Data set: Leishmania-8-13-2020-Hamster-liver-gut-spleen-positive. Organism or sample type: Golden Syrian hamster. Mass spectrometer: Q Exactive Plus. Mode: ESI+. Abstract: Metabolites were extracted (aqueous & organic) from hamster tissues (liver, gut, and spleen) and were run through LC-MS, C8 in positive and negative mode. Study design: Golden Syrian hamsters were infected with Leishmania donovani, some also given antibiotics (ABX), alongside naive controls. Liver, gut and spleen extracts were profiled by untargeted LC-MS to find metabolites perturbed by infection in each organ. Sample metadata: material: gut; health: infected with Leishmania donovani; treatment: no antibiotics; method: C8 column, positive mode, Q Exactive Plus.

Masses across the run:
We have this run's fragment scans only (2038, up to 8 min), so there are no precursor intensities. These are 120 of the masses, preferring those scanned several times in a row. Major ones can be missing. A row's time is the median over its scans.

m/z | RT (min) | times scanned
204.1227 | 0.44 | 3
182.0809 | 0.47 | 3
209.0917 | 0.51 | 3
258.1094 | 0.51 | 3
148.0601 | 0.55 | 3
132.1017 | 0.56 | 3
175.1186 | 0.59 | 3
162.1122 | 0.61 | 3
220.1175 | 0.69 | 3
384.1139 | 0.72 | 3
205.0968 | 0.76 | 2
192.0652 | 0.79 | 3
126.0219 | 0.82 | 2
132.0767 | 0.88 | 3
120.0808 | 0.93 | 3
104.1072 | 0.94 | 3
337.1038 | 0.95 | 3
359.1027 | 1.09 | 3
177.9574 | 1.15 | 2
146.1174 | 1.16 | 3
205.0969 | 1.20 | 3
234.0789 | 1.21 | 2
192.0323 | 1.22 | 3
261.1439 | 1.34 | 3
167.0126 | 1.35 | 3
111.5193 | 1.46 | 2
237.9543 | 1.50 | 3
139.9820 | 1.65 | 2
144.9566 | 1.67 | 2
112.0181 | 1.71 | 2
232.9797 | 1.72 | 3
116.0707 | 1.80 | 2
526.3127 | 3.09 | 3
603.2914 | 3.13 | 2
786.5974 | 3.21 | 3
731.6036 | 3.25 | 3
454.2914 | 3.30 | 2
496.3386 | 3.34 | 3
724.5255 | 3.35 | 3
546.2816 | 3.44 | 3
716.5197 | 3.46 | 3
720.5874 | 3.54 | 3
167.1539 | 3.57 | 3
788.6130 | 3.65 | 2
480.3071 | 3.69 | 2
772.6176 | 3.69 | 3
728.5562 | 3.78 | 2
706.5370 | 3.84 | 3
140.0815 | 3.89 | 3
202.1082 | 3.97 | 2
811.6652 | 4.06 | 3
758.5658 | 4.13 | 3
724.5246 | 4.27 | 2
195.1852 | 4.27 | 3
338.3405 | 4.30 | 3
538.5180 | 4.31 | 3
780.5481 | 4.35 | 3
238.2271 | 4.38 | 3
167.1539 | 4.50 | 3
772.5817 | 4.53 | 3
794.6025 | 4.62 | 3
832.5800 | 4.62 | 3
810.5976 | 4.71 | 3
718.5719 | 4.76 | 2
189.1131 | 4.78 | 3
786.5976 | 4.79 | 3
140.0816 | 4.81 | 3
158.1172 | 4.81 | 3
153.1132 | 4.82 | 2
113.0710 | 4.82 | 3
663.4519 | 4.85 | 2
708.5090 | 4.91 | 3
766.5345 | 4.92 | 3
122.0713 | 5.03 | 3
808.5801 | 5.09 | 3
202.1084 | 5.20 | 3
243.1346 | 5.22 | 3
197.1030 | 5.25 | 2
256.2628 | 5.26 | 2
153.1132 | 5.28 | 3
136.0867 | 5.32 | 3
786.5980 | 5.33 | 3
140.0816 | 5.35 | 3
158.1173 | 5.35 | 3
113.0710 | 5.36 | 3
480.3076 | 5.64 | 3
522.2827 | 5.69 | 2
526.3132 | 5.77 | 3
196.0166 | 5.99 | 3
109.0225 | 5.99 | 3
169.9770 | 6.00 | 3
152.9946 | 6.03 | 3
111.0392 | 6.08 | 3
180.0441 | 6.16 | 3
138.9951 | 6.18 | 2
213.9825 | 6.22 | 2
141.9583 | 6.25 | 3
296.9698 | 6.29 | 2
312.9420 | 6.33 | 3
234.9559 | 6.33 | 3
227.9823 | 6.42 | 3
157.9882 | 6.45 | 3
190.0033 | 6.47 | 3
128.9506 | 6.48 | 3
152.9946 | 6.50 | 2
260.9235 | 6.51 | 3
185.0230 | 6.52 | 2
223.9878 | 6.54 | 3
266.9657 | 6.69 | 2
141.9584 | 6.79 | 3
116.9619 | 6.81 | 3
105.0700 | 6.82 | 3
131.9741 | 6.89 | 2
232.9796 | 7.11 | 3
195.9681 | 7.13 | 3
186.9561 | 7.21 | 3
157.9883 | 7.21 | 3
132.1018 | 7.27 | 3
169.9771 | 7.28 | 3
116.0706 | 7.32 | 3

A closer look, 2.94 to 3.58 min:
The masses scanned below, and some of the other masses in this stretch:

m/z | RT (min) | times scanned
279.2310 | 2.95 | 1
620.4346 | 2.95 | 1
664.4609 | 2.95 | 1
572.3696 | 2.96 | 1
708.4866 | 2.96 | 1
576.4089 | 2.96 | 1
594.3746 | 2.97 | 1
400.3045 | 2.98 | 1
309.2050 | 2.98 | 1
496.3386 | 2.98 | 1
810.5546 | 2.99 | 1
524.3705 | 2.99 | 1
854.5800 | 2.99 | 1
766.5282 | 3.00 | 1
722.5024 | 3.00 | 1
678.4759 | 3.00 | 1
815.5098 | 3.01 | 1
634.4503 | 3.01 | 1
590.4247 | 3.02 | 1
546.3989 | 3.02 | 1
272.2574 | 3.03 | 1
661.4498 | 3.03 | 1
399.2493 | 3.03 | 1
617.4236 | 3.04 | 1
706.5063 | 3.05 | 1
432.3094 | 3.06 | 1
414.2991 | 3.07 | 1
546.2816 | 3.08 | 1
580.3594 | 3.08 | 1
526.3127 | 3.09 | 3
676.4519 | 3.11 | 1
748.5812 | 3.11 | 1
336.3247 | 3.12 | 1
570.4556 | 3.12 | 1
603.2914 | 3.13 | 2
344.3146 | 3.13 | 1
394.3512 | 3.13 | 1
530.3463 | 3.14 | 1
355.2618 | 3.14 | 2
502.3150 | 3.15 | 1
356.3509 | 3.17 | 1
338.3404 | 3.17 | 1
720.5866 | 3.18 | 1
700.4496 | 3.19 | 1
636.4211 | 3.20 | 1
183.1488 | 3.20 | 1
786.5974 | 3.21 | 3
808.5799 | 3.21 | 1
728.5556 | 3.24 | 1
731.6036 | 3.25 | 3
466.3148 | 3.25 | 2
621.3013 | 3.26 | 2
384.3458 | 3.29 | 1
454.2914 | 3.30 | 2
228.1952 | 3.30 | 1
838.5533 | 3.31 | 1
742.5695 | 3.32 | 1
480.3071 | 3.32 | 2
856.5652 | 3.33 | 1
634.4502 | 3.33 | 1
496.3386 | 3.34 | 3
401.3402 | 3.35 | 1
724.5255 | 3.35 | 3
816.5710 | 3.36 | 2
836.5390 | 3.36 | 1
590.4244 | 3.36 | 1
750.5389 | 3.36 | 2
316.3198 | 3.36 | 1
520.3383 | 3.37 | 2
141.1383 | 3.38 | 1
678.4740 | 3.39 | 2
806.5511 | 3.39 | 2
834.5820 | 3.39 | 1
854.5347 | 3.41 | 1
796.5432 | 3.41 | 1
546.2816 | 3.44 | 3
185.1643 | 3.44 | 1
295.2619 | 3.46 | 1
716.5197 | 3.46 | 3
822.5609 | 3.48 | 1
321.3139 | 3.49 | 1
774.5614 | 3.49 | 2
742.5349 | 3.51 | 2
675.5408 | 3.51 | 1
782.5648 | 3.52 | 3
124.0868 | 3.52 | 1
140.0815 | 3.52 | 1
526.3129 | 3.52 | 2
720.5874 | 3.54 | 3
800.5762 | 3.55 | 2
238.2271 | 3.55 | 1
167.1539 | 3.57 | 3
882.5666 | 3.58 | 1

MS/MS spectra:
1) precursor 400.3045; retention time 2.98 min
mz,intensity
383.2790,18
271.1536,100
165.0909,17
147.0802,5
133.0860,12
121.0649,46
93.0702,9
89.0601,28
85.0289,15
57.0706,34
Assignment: Likely Triton X-45(n=4), CC(C)(C)CC(C)(C)c1ccc(OCCOCCOCCOCCO)cc1 (C22H38O5, [M+NH4]+). (p = 0.79). Class: Benzene and substituted derivatives.
Candidates for C22H38O5 [M+NH4]+, with the chance of each: Triton X-45(n=4), CC(C)(C)CC(C)(C)c1ccc(OCCOCCOCCOCCO)cc1: 0.79; other: 0.21
Assigned peaks: 383.2790 C22H39O5+; 271.1536 C14H23O5+; 165.0909 C10H13O2+; 147.0802 C10H11O+; 121.0649 C8H9O+; 93.0702 C7H9+; 85.0289 C4H5O2+; 57.0706 C4H9+

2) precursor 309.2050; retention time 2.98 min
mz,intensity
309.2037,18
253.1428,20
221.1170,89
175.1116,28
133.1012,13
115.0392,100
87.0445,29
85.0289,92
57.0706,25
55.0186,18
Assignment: Likely formula C18H28O4 ([M+H]+, ion C18H29O4+). (p = 0.82).
Assigned peaks: 309.2037 C18H29O4+ (precursor); 253.1428 C14H21O4+; 221.1170 C13H17O3+; 175.1116 C12H15O+; 133.1012 C10H13+; 115.0392 C5H7O3+; 87.0445 C4H7O2+; 85.0289 C4H5O2+; 57.0706 C4H9+; 55.0186 C3H3O+

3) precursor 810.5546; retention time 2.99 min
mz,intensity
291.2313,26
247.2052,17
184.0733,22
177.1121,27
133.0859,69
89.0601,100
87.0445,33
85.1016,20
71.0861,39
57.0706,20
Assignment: Likely CCCCCCCCCc1ccc(OCCOCCOCCOCCOCCOCCOCCOCCOCCOCCOCCOCCOCCO)cc1 (C41H76O14, [M+NH4]+). (p = 0.78).
Candidates for C41H76O14 [M+NH4]+, with the chance of each: CCCCCCCCCc1ccc(OCCOCCOCCOCCOCCOCCOCCOCCOCCOCCOCCOCCOCCO)cc1: 0.78; other: 0.22
Assigned peaks: 291.2313 C19H31O2+; 247.2052 C17H27O+; 177.1121 C8H17O4+; 133.0859 C6H13O3+; 89.0601 C4H9O2+; 87.0445 C4H7O2+; 85.1016 C6H13+; 71.0861 C5H11+; 57.0706 C4H9+

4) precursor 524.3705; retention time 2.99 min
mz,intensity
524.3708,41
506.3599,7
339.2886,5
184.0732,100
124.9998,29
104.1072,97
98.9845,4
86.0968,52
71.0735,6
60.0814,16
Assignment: [M+H]+ of LPC 18:0, C26H54NO7P (rule-based lipid annotation). The spectrum gives chain length, not branching or attachment site.
Assigned peaks: 524.3708 C26H55NO7P+ (precursor); 506.3599 C26H53NO6P+; 339.2886 C21H39O3+; 184.0732 C5H15NO4P+; 124.9998 C2H6O4P+; 104.1072 C5H14NO+; 86.0968 C5H12N+; 60.0814 C3H10N+

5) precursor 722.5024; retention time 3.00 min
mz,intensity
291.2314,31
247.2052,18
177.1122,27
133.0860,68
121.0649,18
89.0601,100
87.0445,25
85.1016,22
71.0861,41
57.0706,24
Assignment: Tentatively CCCCCCCCCc1ccc(OCCOCCOCCOCCOCCOCCOCCOCCOCCOCCOCCO)cc1 or a related isomer (C37H68O12, [M+NH4]+). (p = 0.52). Class: Phenol ethers.
Candidates for C37H68O12 [M+NH4]+, with the chance of each: CCCCCCCCCc1ccc(OCCOCCOCCOCCOCCOCCOCCOCCOCCOCCOCCO)cc1: 0.37; CCCCCCC(C)(C)c1ccc(OCCOCCOCCOCCOCCOCCOCCOCCOCCOCCOCCO)cc1: 0.11; CCC(C)CCC(CC)c1ccc(OCCOCCOCCOCCOCCOCCOCCOCCOCCOCCOCCO)cc1: 0.06; other: 0.46
Assigned peaks: 291.2314 C19H31O2+; 247.2052 C17H27O+; 177.1122 C8H17O4+; 133.0860 C6H13O3+; 121.0649 C8H9O+; 89.0601 C4H9O2+; 87.0445 C4H7O2+; 85.1016 C6H13+; 71.0861 C5H11+; 57.0706 C4H9+

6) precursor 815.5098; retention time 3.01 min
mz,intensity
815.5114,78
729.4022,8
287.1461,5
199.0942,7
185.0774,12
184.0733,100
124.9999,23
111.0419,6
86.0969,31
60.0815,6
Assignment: Appears at about the same time as scan 3, and together they fit one molecule, C41H76O14, as [M+NH4]+ there and [M+Na]+ here. Without that clue: Fragments with one fitting formula: 86.0969 C5H12N+, 60.0815 C3H10N+.

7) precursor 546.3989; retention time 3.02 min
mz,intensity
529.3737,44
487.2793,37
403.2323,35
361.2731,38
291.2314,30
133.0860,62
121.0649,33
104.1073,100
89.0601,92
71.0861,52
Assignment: Composition C29H56NO8+; not identified further. (p = 0.98).
Assigned peaks: 529.3737 C29H53O8+; 403.2323 C20H35O8+; 291.2314 C19H31O2+; 121.0649 C8H9O+; 71.0861 C5H11+

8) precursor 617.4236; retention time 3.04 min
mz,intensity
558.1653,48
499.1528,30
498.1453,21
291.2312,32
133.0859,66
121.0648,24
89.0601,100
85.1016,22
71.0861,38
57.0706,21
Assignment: Likely Nonoxynol-9, CCCCCCCCCc1ccc(OCCOCCOCCOCCOCCOCCOCCOCCOCCO)cc1 (C33H60O10, [M+H]+). (p = 0.72). Class: Phenol ethers.
Candidates for C33H60O10 [M+H]+, with the chance of each: Nonoxynol-9, CCCCCCCCCc1ccc(OCCOCCOCCOCCOCCOCCOCCOCCOCCO)cc1: 0.72; CCC(C)CC(C)(CC)c1ccc(OCCOCCOCCOCCOCCOCCOCCOCCOCCO)cc1: 0.04; other: 0.24
Assigned peaks: 291.2312 C19H31O2+; 133.0859 C6H13O3+; 121.0648 C8H9O+; 89.0601 C4H9O2+; 85.1016 C6H13+; 71.0861 C5H11+; 57.0706 C4H9+

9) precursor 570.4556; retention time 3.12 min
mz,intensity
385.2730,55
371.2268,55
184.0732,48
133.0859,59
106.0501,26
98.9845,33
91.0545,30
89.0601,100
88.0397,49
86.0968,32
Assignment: Fragments with one fitting formula: 106.0501 C3H8NO3+, 91.0545 C7H7+, 89.0601 C4H9O2+, 88.0397 C3H6NO2+, 86.0968 C5H12N+. Commonly read as 91.0545 (benzyl or tropylium), 89.0601 (polyethylene glycol unit), though other structures fit.

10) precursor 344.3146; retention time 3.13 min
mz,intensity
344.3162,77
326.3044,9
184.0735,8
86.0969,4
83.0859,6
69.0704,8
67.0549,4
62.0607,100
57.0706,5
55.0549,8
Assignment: Likely formula C20H41NO3 ([M+H]+, ion C20H42NO3+). (p = 0.97). Class: Organonitrogen compounds.
Candidates for C20H41NO3 [M+H]+, with the chance of each: 12-hydroxy-N-(2-hydroxyethyl)octadecanamide, CCCCCCC(O)CCCCCCCCCCC(=O)NCCO: 0.45; 7-hydroxy-N-(2-hydroxyethyl)octadecanamide, CCCCCCCCCCCC(O)CCCCCC(=O)NCCO: 0.09; 10-hydroxy-N-(2-hydroxyethyl)octadecanamide, CCCCCCCCC(O)CCCCCCCCC(=O)NCCO: 0.08; 18-hydroxy-N-(2-hydroxyethyl)octadecanamide, O=C(CCCCCCCCCCCCCCCCCO)NCCO: 0.07; CCCCCCCCCCCCCCCC(O)CC(=O)NCCO (in silico): 0.03; other: 0.28
Assigned peaks: 344.3162 C20H42NO3+ (precursor); 86.0969 C5H12N+; 83.0859 C6H11+; 69.0704 C5H9+; 67.0549 C5H7+; 62.0607 C2H8NO+; 57.0706 C4H9+; 55.0549 C4H7+

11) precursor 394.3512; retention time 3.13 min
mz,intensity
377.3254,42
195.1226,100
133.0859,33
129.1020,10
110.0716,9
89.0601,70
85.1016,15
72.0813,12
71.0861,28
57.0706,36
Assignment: Likely formula C21H44O5 ([M+NH4]+, ion C21H48NO5+). (p = 0.96). Class: Organooxygen compounds.
Assigned peaks: 377.3254 C21H45O5+; 195.1226 C8H19O5+; 85.1016 C6H13+; 71.0861 C5H11+; 57.0706 C4H9+

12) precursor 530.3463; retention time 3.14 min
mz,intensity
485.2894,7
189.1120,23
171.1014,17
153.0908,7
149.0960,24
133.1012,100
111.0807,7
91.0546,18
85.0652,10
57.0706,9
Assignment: Likely formula C31H44O6 ([M+NH4]+, ion C31H48NO6+). (p = 0.90). Class: Benzene and substituted derivatives.
Assigned peaks: 485.2894 C29H41O6+; 189.1120 C9H17O4+; 171.1014 C9H15O3+; 153.0908 C9H13O2+; 149.0960 C10H13O+; 133.1012 C10H13+; 111.0807 C7H11O+; 91.0546 C7H7+; 85.0652 C5H9O+; 57.0706 C4H9+

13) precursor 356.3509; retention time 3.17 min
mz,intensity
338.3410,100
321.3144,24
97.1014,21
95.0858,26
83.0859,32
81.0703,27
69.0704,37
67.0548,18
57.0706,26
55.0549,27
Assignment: Composition C22H46NO2+; not identified further. (p = 1.00).
Assigned peaks: 338.3410 C22H44NO+; 97.1014 C7H13+; 95.0858 C7H11+; 83.0859 C6H11+; 81.0703 C6H9+; 69.0704 C5H9+; 67.0548 C5H7+; 57.0706 C4H9+; 55.0549 C4H7+

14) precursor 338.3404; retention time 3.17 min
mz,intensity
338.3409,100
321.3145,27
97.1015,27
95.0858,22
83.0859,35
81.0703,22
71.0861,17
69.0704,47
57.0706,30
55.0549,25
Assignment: Composition C22H44NO+; not identified further. (p = 1.00). Class: Fatty Acyls.
Assigned peaks: 338.3409 C22H44NO+ (precursor); 321.3145 C22H41O+; 97.1015 C7H13+; 95.0858 C7H11+; 83.0859 C6H11+; 81.0703 C6H9+; 71.0861 C5H11+; 69.0704 C5H9+; 57.0706 C4H9+; 55.0549 C4H7+

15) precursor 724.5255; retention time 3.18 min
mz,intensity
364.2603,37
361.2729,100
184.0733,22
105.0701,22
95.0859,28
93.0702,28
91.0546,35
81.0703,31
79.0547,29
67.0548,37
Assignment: Composition C41H75NO7P+; not identified further. (p = 1.00). Class: Glycerophospholipids.
Assigned peaks: 364.2603 C18H39NO4P+; 361.2729 C23H37O3+; 184.0733 C5H15NO4P+; 105.0701 C8H9+; 95.0859 C7H11+; 93.0702 C7H9+; 91.0546 C7H7+; 81.0703 C6H9+; 79.0547 C6H7+; 67.0548 C5H7+

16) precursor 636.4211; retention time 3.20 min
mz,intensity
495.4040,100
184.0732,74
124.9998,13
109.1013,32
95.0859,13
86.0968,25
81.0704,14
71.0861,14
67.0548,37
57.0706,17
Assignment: Composition C32H63NO9P+; not identified further. (p = 0.98). Class: Glycerophospholipids.
Assigned peaks: 495.4040 C30H55O5+; 184.0732 C5H15NO4P+; 124.9998 C2H6O4P+; 109.1013 C8H13+; 95.0859 C7H11+; 86.0968 C5H12N+; 81.0704 C6H9+; 71.0861 C5H11+; 67.0548 C5H7+; 57.0706 C4H9+

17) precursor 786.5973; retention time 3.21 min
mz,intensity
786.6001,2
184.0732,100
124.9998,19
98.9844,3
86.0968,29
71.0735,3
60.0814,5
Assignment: [M+H]+ of PC 36:2, C44H84NO8P (rule-based lipid annotation).
Assigned peaks: 786.6001 C44H85NO8P+ (precursor); 184.0732 C5H15NO4P+; 124.9998 C2H6O4P+; 86.0968 C5H12N+; 60.0814 C3H10N+

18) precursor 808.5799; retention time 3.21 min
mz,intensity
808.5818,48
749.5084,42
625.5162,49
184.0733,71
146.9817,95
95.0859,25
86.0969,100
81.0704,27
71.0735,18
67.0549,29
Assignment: Comes out with scan 17, and together they fit one molecule, C44H84NO8P, as [M+H]+ there and [M+Na]+ here. That would make the ion C44H84NNaO8P+.
Assigned peaks: 808.5818 C44H84NNaO8P+ (precursor); 749.5084 C41H75NaO8P+; 146.9817 C2H5NaO4P+; 95.0859 C7H11+; 86.0969 C5H12N+; 81.0704 C6H9+; 67.0549 C5H7+

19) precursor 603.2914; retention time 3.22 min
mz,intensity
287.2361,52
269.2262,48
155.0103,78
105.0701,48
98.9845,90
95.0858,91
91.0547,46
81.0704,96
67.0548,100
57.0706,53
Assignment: Fragments with one fitting formula: 105.0701 C8H9+, 95.0858 C7H11+, 91.0547 C7H7+, 81.0704 C6H9+, 67.0548 C5H7+, 57.0706 C4H9+. Commonly read as 91.0547 (benzyl or tropylium), though other structures fit.

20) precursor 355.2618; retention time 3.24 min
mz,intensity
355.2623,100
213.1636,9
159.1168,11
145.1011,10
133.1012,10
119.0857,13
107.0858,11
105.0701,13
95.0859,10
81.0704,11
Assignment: Composition C24H35O2+; not identified further. (p = 1.00). Class: Steroids and steroid derivatives.
Assigned peaks: 355.2623 C24H35O2+ (precursor); 213.1636 C16H21+; 159.1168 C12H15+; 145.1011 C11H13+; 133.1012 C10H13+; 119.0857 C9H11+; 107.0858 C8H11+; 105.0701 C8H9+; 95.0859 C7H11+; 81.0704 C6H9+

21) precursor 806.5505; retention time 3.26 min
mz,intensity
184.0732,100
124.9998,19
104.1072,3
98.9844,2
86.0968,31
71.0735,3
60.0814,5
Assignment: Composition C42H81NO11P+; not identified further. (p = 0.96). Class: Glycerophospholipids.
Assigned peaks: 184.0732 C5H15NO4P+; 124.9998 C2H6O4P+; 86.0968 C5H12N+; 60.0814 C3H10N+

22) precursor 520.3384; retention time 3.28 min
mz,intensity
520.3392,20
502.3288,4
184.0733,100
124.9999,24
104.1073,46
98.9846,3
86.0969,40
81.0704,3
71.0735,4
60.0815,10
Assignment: Fragments are those of a lysophosphatidylcholine. Mass fits LPC 18:2, C26H50NO7P, as [M+H]+.
Assigned peaks: 520.3392 C26H51NO7P+ (precursor); 184.0733 C5H15NO4P+; 124.9999 C2H6O4P+; 104.1073 C5H14NO+; 86.0969 C5H12N+; 60.0815 C3H10N+

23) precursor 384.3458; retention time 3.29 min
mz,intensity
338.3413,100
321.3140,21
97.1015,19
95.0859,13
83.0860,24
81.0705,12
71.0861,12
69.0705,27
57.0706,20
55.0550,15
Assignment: Likely formula C23H45NO3 ([M+H]+, ion C23H46NO3+). (p = 0.95). Class: Fatty Acyls.
Assigned peaks: 338.3413 C22H44NO+; 97.1015 C7H13+; 95.0859 C7H11+; 83.0860 C6H11+; 81.0705 C6H9+; 71.0861 C5H11+; 69.0705 C5H9+; 57.0706 C4H9+; 55.0550 C4H7+

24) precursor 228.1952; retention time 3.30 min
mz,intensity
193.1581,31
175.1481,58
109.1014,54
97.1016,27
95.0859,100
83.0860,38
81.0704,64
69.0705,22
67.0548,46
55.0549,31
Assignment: Composition C13H26NO2+; not identified further. (p = 1.00). Class: Fatty Acyls.
Assigned peaks: 175.1481 C13H19+; 109.1014 C8H13+; 97.1016 C7H13+; 95.0859 C7H11+; 83.0860 C6H11+; 81.0704 C6H9+; 69.0705 C5H9+; 67.0548 C5H7+; 55.0549 C4H7+

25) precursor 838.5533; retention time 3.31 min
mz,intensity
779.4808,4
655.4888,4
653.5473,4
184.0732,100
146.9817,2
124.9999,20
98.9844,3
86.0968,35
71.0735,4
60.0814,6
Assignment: Ion formula probably C44H82NNaO10P+. Another ion of the same compound would help confirm this. (p = 0.63).
Assigned peaks: 86.0968 C5H12N+; 60.0814 C3H10N+

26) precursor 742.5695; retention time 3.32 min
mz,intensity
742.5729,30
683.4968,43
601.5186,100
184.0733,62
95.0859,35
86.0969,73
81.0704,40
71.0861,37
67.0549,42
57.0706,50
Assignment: Probably PE O-35:0, C40H82NO7P, as [M+Na]+. Another ion of the same compound would help confirm this. (p = 0.74).
Assigned peaks: 742.5729 C40H82NNaO7P+ (precursor); 95.0859 C7H11+; 86.0969 C5H12N+; 81.0704 C6H9+; 71.0861 C5H11+; 67.0549 C5H7+; 57.0706 C4H9+

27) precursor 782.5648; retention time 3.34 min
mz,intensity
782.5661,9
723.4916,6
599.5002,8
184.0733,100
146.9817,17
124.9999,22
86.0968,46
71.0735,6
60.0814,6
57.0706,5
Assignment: Composition C42H82NNaO8P+; not identified further. (p = 0.95). Class: Glycerophospholipids.
Assigned peaks: 782.5661 C42H82NNaO8P+ (precursor); 599.5002 C37H68NaO4+; 146.9817 C2H5NaO4P+; 86.0968 C5H12N+; 60.0814 C3H10N+; 57.0706 C4H9+

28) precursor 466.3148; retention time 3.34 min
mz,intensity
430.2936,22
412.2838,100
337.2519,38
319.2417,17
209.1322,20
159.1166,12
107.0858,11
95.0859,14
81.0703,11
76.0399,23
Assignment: Putatively glycocholic acid (C26H43NO6, [M+H]+): CC(CCC(=O)NCC(=O)O)C1CCC2C3C(O)CC4CC(O)CCC4(C)C3CC(O)C12C. Belongs to Lipids and lipid-like molecules / Steroids and steroid derivatives.
Assigned peaks: 412.2838 C26H38NO3+; 337.2519 C24H33O+; 319.2417 C24H31+; 209.1322 C16H17+; 159.1166 C12H15+; 107.0858 C8H11+; 95.0859 C7H11+; 81.0703 C6H9+; 76.0399 C2H6NO2+

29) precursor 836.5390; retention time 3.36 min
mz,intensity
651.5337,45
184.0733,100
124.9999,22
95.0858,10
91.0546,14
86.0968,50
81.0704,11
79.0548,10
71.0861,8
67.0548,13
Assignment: Likely formula C46H78NO10P ([M+H]+, ion C46H79NO10P+). A better scan would help confirm this. (p = 0.74).
Assigned peaks: 184.0733 C5H15NO4P+; 124.9999 C2H6O4P+; 95.0858 C7H11+; 91.0546 C7H7+; 86.0968 C5H12N+; 81.0704 C6H9+; 79.0548 C6H7+; 71.0861 C5H11+; 67.0548 C5H7+

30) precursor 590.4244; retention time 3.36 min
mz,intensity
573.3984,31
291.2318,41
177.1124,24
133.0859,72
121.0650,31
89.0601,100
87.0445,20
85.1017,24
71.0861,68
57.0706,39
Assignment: Composition C31H60NO9+; not identified further. (p = 1.00). Class: Phenol ethers.
Assigned peaks: 573.3984 C31H57O9+; 291.2318 C19H31O2+; 121.0650 C8H9O+; 87.0445 C4H7O2+; 85.1017 C6H13+; 71.0861 C5H11+; 57.0706 C4H9+

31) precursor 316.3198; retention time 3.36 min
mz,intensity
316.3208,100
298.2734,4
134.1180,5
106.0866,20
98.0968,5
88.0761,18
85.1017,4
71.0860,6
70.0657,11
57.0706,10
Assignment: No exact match. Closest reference: 2,2'-(Tetradecylimino)diethanol, CCCCCCCCCCCCCCN(CCO)CCO ([M+H]+ 302.3054), shifted by +14.0157 (+CH2). 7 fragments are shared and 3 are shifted. That gives C19H41NO2 ([M+H]+). The formula is firmer than the structure.
Assigned peaks: 316.3208 C19H42NO2+ (precursor); 106.0866 C4H12NO2+; 88.0761 C4H10NO+; 85.1017 C6H13+; 71.0860 C5H11+; 70.0657 C4H8N+; 57.0706 C4H9+

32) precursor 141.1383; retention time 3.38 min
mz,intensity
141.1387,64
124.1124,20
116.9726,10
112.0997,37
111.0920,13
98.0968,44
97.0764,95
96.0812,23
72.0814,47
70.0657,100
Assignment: Likely formula C8H16N2 ([M+H]+, ion C8H17N2+). (p = 0.85).
Assigned peaks: 141.1387 C8H17N2+ (precursor); 124.1124 C8H14N+; 111.0920 C6H11N2+; 98.0968 C6H12N+; 97.0764 C5H9N2+; 96.0812 C6H10N+; 72.0814 C4H10N+; 70.0657 C4H8N+

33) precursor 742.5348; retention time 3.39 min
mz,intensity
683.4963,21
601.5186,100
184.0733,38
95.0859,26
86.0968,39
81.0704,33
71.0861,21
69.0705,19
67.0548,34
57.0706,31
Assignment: Ion formula probably C41H77NO8P+. (p = 0.82). Class: Glycerophospholipids.
Assigned peaks: 601.5186 C39H69O4+; 184.0733 C5H15NO4P+; 95.0859 C7H11+; 86.0968 C5H12N+; 81.0704 C6H9+; 71.0861 C5H11+; 69.0705 C5H9+; 67.0548 C5H7+; 57.0706 C4H9+

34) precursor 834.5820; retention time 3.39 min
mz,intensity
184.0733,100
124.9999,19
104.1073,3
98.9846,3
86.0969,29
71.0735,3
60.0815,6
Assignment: A weak lead: PC 36:2;O3, C44H84NO11P, [M+H]+. (p = 0.53).
Assigned peaks: 184.0733 C5H15NO4P+; 124.9999 C2H6O4P+; 86.0969 C5H12N+; 60.0815 C3H10N+

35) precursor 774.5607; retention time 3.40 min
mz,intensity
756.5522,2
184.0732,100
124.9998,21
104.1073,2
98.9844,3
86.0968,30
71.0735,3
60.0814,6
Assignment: Composition C42H81NO9P+; not identified further. (p = 0.95). Class: Glycerophospholipids.
Assigned peaks: 184.0732 C5H15NO4P+; 124.9998 C2H6O4P+; 86.0968 C5H12N+; 60.0814 C3H10N+

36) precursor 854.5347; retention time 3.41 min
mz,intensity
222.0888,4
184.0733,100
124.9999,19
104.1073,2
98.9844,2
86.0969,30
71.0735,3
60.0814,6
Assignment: Fragments with one fitting formula: 86.0969 C5H12N+, 60.0814 C3H10N+.

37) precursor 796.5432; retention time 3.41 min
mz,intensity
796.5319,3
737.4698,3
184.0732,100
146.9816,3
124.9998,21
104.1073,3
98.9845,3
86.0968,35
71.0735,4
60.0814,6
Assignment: Composition C42H80NNaO9P+; not identified further. (p = 0.93). Class: Glycerophospholipids. Another ion of the same compound would help confirm this.
Assigned peaks: 86.0968 C5H12N+; 60.0814 C3H10N+

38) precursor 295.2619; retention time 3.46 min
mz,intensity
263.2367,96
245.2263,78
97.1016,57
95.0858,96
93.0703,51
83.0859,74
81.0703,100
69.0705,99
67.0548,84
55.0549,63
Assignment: A weak lead: FA 18:1;O methyl ester, C19H36O3, [M+H-H2O]+. (p = 0.66).
Assigned peaks: 263.2367 C18H31O+; 245.2263 C18H29+; 97.1016 C7H13+; 95.0858 C7H11+; 93.0703 C7H9+; 83.0859 C6H11+; 81.0703 C6H9+; 69.0705 C5H9+; 67.0548 C5H7+; 55.0549 C4H7+

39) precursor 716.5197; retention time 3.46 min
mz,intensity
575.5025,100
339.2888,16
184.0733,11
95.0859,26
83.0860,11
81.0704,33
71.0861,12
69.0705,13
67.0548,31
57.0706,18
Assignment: Composition C39H75NO8P+; not identified further. (p = 1.00). Class: Glycerophospholipids.
Assigned peaks: 575.5025 C37H67O4+; 339.2888 C21H39O3+; 184.0733 C5H15NO4P+; 95.0859 C7H11+; 83.0860 C6H11+; 81.0704 C6H9+; 71.0861 C5H11+; 69.0705 C5H9+; 67.0548 C5H7+; 57.0706 C4H9+

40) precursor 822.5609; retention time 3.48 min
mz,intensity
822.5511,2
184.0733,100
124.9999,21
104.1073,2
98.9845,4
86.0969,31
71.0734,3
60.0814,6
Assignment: Ion formula probably C44H82NNaO9P+. (p = 0.85). Class: Glycerophospholipids. Another ion of the same compound would help confirm this.
Assigned peaks: 86.0969 C5H12N+; 60.0814 C3H10N+

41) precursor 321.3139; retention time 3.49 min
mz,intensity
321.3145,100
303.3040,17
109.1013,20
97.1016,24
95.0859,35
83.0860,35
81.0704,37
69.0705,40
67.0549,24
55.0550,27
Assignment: Composition C22H41O+; not identified further. (p = 1.00). Class: Fatty Acyls.
Assigned peaks: 321.3145 C22H41O+ (precursor); 303.3040 C22H39+; 109.1013 C8H13+; 97.1016 C7H13+; 95.0859 C7H11+; 83.0860 C6H11+; 81.0704 C6H9+; 69.0705 C5H9+; 67.0549 C5H7+; 55.0550 C4H7+

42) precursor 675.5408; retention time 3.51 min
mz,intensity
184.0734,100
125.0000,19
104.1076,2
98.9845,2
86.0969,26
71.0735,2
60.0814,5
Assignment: Level 3: SM 32:1;O2 | C37H75N2O6P | [M+H]+.
Assigned peaks: 184.0734 C5H15NO4P+; 125.0000 C2H6O4P+; 86.0969 C5H12N+; 60.0814 C3H10N+

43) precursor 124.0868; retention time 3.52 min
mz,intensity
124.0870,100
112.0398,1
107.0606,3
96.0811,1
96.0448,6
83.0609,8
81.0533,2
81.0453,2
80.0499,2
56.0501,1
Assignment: Composition C6H10N3+; not identified further. (p = 1.00).
Assigned peaks: 124.0870 C6H10N3+ (precursor); 107.0606 C6H7N2+; 83.0609 C4H7N2+; 81.0453 C4H5N2+; 80.0499 C5H6N+; 56.0501 C3H6N+

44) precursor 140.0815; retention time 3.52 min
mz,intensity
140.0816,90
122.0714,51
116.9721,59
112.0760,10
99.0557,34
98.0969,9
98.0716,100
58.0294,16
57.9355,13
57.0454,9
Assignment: Composition C6H10N3O+; not identified further. (p = 1.00).
Assigned peaks: 140.0816 C6H10N3O+ (precursor); 122.0714 C6H8N3+; 99.0557 C4H7N2O+; 98.0716 C4H8N3+; 58.0294 C2H4NO+; 57.0454 C2H5N2+

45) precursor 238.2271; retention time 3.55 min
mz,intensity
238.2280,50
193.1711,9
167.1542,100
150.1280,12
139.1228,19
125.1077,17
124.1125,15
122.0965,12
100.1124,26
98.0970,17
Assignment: Composition C14H28N3+; not identified further. (p = 0.92).
Assigned peaks: 238.2280 C14H28N3+ (precursor); 193.1711 C12H21N2+; 167.1542 C10H19N2+; 150.1280 C10H16N+; 139.1228 C8H15N2+; 125.1077 C7H13N2+; 124.1125 C8H14N+; 122.0965 C8H12N+; 100.1124 C6H14N+; 98.0970 C6H12N+

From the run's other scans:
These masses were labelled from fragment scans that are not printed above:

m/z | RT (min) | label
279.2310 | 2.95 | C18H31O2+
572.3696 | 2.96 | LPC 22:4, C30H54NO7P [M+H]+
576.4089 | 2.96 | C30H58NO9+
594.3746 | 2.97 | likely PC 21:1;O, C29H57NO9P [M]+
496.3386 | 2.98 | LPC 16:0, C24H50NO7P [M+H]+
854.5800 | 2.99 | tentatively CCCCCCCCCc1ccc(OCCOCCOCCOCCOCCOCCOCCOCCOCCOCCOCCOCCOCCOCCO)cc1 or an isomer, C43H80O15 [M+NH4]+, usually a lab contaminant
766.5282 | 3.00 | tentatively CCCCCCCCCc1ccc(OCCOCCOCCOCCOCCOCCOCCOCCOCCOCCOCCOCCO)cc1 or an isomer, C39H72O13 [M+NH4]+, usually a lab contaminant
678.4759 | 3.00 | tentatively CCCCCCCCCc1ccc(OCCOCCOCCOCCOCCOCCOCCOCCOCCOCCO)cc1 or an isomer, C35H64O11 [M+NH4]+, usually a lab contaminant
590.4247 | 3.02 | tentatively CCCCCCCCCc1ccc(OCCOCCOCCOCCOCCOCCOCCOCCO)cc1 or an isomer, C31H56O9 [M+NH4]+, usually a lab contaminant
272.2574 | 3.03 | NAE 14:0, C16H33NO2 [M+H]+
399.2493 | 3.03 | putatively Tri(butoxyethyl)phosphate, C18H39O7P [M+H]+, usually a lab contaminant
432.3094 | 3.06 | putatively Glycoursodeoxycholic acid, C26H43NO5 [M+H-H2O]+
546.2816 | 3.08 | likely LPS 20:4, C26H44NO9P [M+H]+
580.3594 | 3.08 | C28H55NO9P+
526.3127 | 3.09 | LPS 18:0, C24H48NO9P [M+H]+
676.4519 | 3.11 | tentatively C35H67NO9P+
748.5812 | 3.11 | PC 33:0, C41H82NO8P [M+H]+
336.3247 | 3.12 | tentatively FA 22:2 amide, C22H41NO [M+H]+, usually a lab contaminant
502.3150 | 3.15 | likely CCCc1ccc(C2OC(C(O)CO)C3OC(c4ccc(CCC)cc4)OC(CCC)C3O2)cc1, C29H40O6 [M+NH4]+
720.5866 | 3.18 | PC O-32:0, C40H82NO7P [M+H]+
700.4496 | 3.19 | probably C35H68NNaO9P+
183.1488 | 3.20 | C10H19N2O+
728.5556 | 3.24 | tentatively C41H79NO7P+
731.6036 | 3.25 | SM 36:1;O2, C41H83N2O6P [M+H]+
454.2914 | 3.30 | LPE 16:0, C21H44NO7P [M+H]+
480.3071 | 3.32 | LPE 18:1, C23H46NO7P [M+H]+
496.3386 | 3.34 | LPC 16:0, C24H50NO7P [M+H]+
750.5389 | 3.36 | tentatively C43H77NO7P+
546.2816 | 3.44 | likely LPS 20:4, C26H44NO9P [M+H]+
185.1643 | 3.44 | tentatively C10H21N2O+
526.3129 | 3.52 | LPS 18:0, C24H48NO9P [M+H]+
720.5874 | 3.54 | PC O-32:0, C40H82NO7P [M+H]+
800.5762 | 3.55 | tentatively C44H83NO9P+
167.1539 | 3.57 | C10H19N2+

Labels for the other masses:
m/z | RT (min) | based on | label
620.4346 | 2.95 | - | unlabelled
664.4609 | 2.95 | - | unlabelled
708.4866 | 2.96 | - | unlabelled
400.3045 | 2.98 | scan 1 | likely Triton X-45(n=4), C22H38O5 [M+NH4]+, usually a lab contaminant
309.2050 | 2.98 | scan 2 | probably C18H28O4 [M+H]+
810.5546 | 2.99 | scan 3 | likely CCCCCCCCCc1ccc(OCCOCCOCCOCCOCCOCCOCCOCCOCCOCCOCCOCCOCCO)cc1, C41H76O14 [M+NH4]+, usually a lab contaminant
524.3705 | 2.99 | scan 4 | LPC 18:0, C26H54NO7P [M+H]+
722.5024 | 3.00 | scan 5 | tentatively CCCCCCCCCc1ccc(OCCOCCOCCOCCOCCOCCOCCOCCOCCOCCOCCO)cc1 or an isomer, C37H68O12 [M+NH4]+, usually a lab contaminant
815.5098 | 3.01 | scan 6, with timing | probably [M+Na]+ of the molecule that gives 810.5546 (C41H76O14), usually a lab contaminant
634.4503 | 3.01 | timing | probably [M+NH4]+ of the molecule that gives 617.4236 (likely Nonoxynol-9), usually a lab contaminant
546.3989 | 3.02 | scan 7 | C29H56NO8+, in a PEG-type series, so probably a contaminant
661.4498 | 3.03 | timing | probably [M+H]+ of the molecule that gives 678.4759 (C35H64O11), usually a lab contaminant
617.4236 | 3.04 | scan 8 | likely Nonoxynol-9, C33H60O10 [M+H]+, usually a lab contaminant
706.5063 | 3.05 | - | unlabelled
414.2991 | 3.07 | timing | probably [M+H-2H2O]+ of the molecule that gives 432.3094 (putatively Glycoursodeoxycholic acid)
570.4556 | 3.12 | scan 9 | unlabelled
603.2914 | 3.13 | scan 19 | unlabelled
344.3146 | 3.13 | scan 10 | probably C20H41NO3 [M+H]+
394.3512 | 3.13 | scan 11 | probably C21H44O5 [M+NH4]+
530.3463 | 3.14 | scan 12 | probably C31H44O6 [M+NH4]+
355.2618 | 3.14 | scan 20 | C24H35O2+
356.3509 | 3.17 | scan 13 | C22H46NO2+
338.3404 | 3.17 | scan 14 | C22H44NO+
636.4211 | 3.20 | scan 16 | C32H63NO9P+
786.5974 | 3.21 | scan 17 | PC 36:2, C44H84NO8P [M+H]+
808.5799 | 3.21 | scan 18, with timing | probably [M+Na]+ of the molecule that gives 786.5974 (PC 36:2)
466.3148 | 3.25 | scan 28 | putatively glycocholic acid, C26H43NO6 [M+H]+
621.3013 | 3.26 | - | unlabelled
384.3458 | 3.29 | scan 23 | probably C23H45NO3 [M+H]+
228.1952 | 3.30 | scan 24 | C13H26NO2+
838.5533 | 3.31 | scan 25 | tentatively C44H82NNaO10P+
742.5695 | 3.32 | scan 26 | likely PE O-35:0, C40H82NO7P [M+Na]+
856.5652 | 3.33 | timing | probably [M+Na]+ of the molecule that gives 834.5820 (tentatively PC 36:2;O3)
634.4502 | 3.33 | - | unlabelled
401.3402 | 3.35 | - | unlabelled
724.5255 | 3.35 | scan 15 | C41H75NO7P+
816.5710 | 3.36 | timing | probably [M+H-H2O]+ of the molecule that gives 834.5820 (tentatively PC 36:2;O3)
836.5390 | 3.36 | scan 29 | probably C46H78NO10P [M+H]+
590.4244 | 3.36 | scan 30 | C31H60NO9+
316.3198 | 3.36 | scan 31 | probably C19H41NO2 [M+H]+
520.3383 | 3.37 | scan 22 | LPC 18:2, C26H50NO7P [M+H]+
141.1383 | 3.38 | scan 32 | probably C8H16N2 [M+H]+
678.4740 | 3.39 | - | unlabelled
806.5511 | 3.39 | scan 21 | C42H81NO11P+
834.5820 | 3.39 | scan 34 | tentatively PC 36:2;O3, C44H84NO11P [M+H]+
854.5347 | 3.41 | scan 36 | unlabelled
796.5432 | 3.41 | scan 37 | probably C42H80NNaO9P+
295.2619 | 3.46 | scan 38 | tentatively FA 18:1;O methyl ester, C19H36O3 [M+H-H2O]+
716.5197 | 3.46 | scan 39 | C39H75NO8P+
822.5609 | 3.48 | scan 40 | tentatively C44H82NNaO9P+
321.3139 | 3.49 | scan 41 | C22H41O+
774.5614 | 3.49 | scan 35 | C42H81NO9P+
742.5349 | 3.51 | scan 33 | tentatively C41H77NO8P+
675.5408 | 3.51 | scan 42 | SM 32:1;O2, C37H75N2O6P [M+H]+
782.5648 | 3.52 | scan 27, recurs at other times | C42H82NNaO8P+ (perhaps background, or a peak's tail)
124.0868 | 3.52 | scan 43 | C6H10N3+
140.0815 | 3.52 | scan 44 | C6H10N3O+
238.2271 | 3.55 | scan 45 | C14H28N3+
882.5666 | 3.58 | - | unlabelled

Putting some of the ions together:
- At 2.99 min, 2 masses probably come from one molecule, likely CCCCCCCCCc1ccc(OCCOCCOCCOCCOCCOCCOCCOCCOCCOCCOCCOCCOCCO)cc1 (C41H76O14), usually a lab contaminant: 810.5546 [M+NH4]+ and 815.5098 [M+Na]+.
- At 3.00 min, 2 masses probably come from one molecule, tentatively CCCCCCCCCc1ccc(OCCOCCOCCOCCOCCOCCOCCOCCOCCOCCO)cc1 or an isomer (C35H64O11), usually a lab contaminant: 678.4759 [M+NH4]+ and 661.4498 [M+H]+.
- At 3.04 min, 2 masses probably come from one molecule, likely Nonoxynol-9 (C33H60O10), usually a lab contaminant: 617.4236 [M+H]+ and 634.4503 [M+NH4]+.
- At 3.06 min, 2 masses probably come from one molecule, putatively Glycoursodeoxycholic acid (C26H43NO5): 432.3094 [M+H-H2O]+ and 414.2991 [M+H-2H2O]+.
- At 3.21 min, 2 masses probably come from one molecule, PC 36:2 (C44H84NO8P): 786.5974 [M+H]+ and 808.5799 [M+Na]+.
- At 3.39 min, 3 masses probably come from one molecule, tentatively PC 36:2;O3 (C44H84NO11P): 834.5820 [M+H]+, 856.5652 [M+Na]+ and 816.5710 [M+H-H2O]+.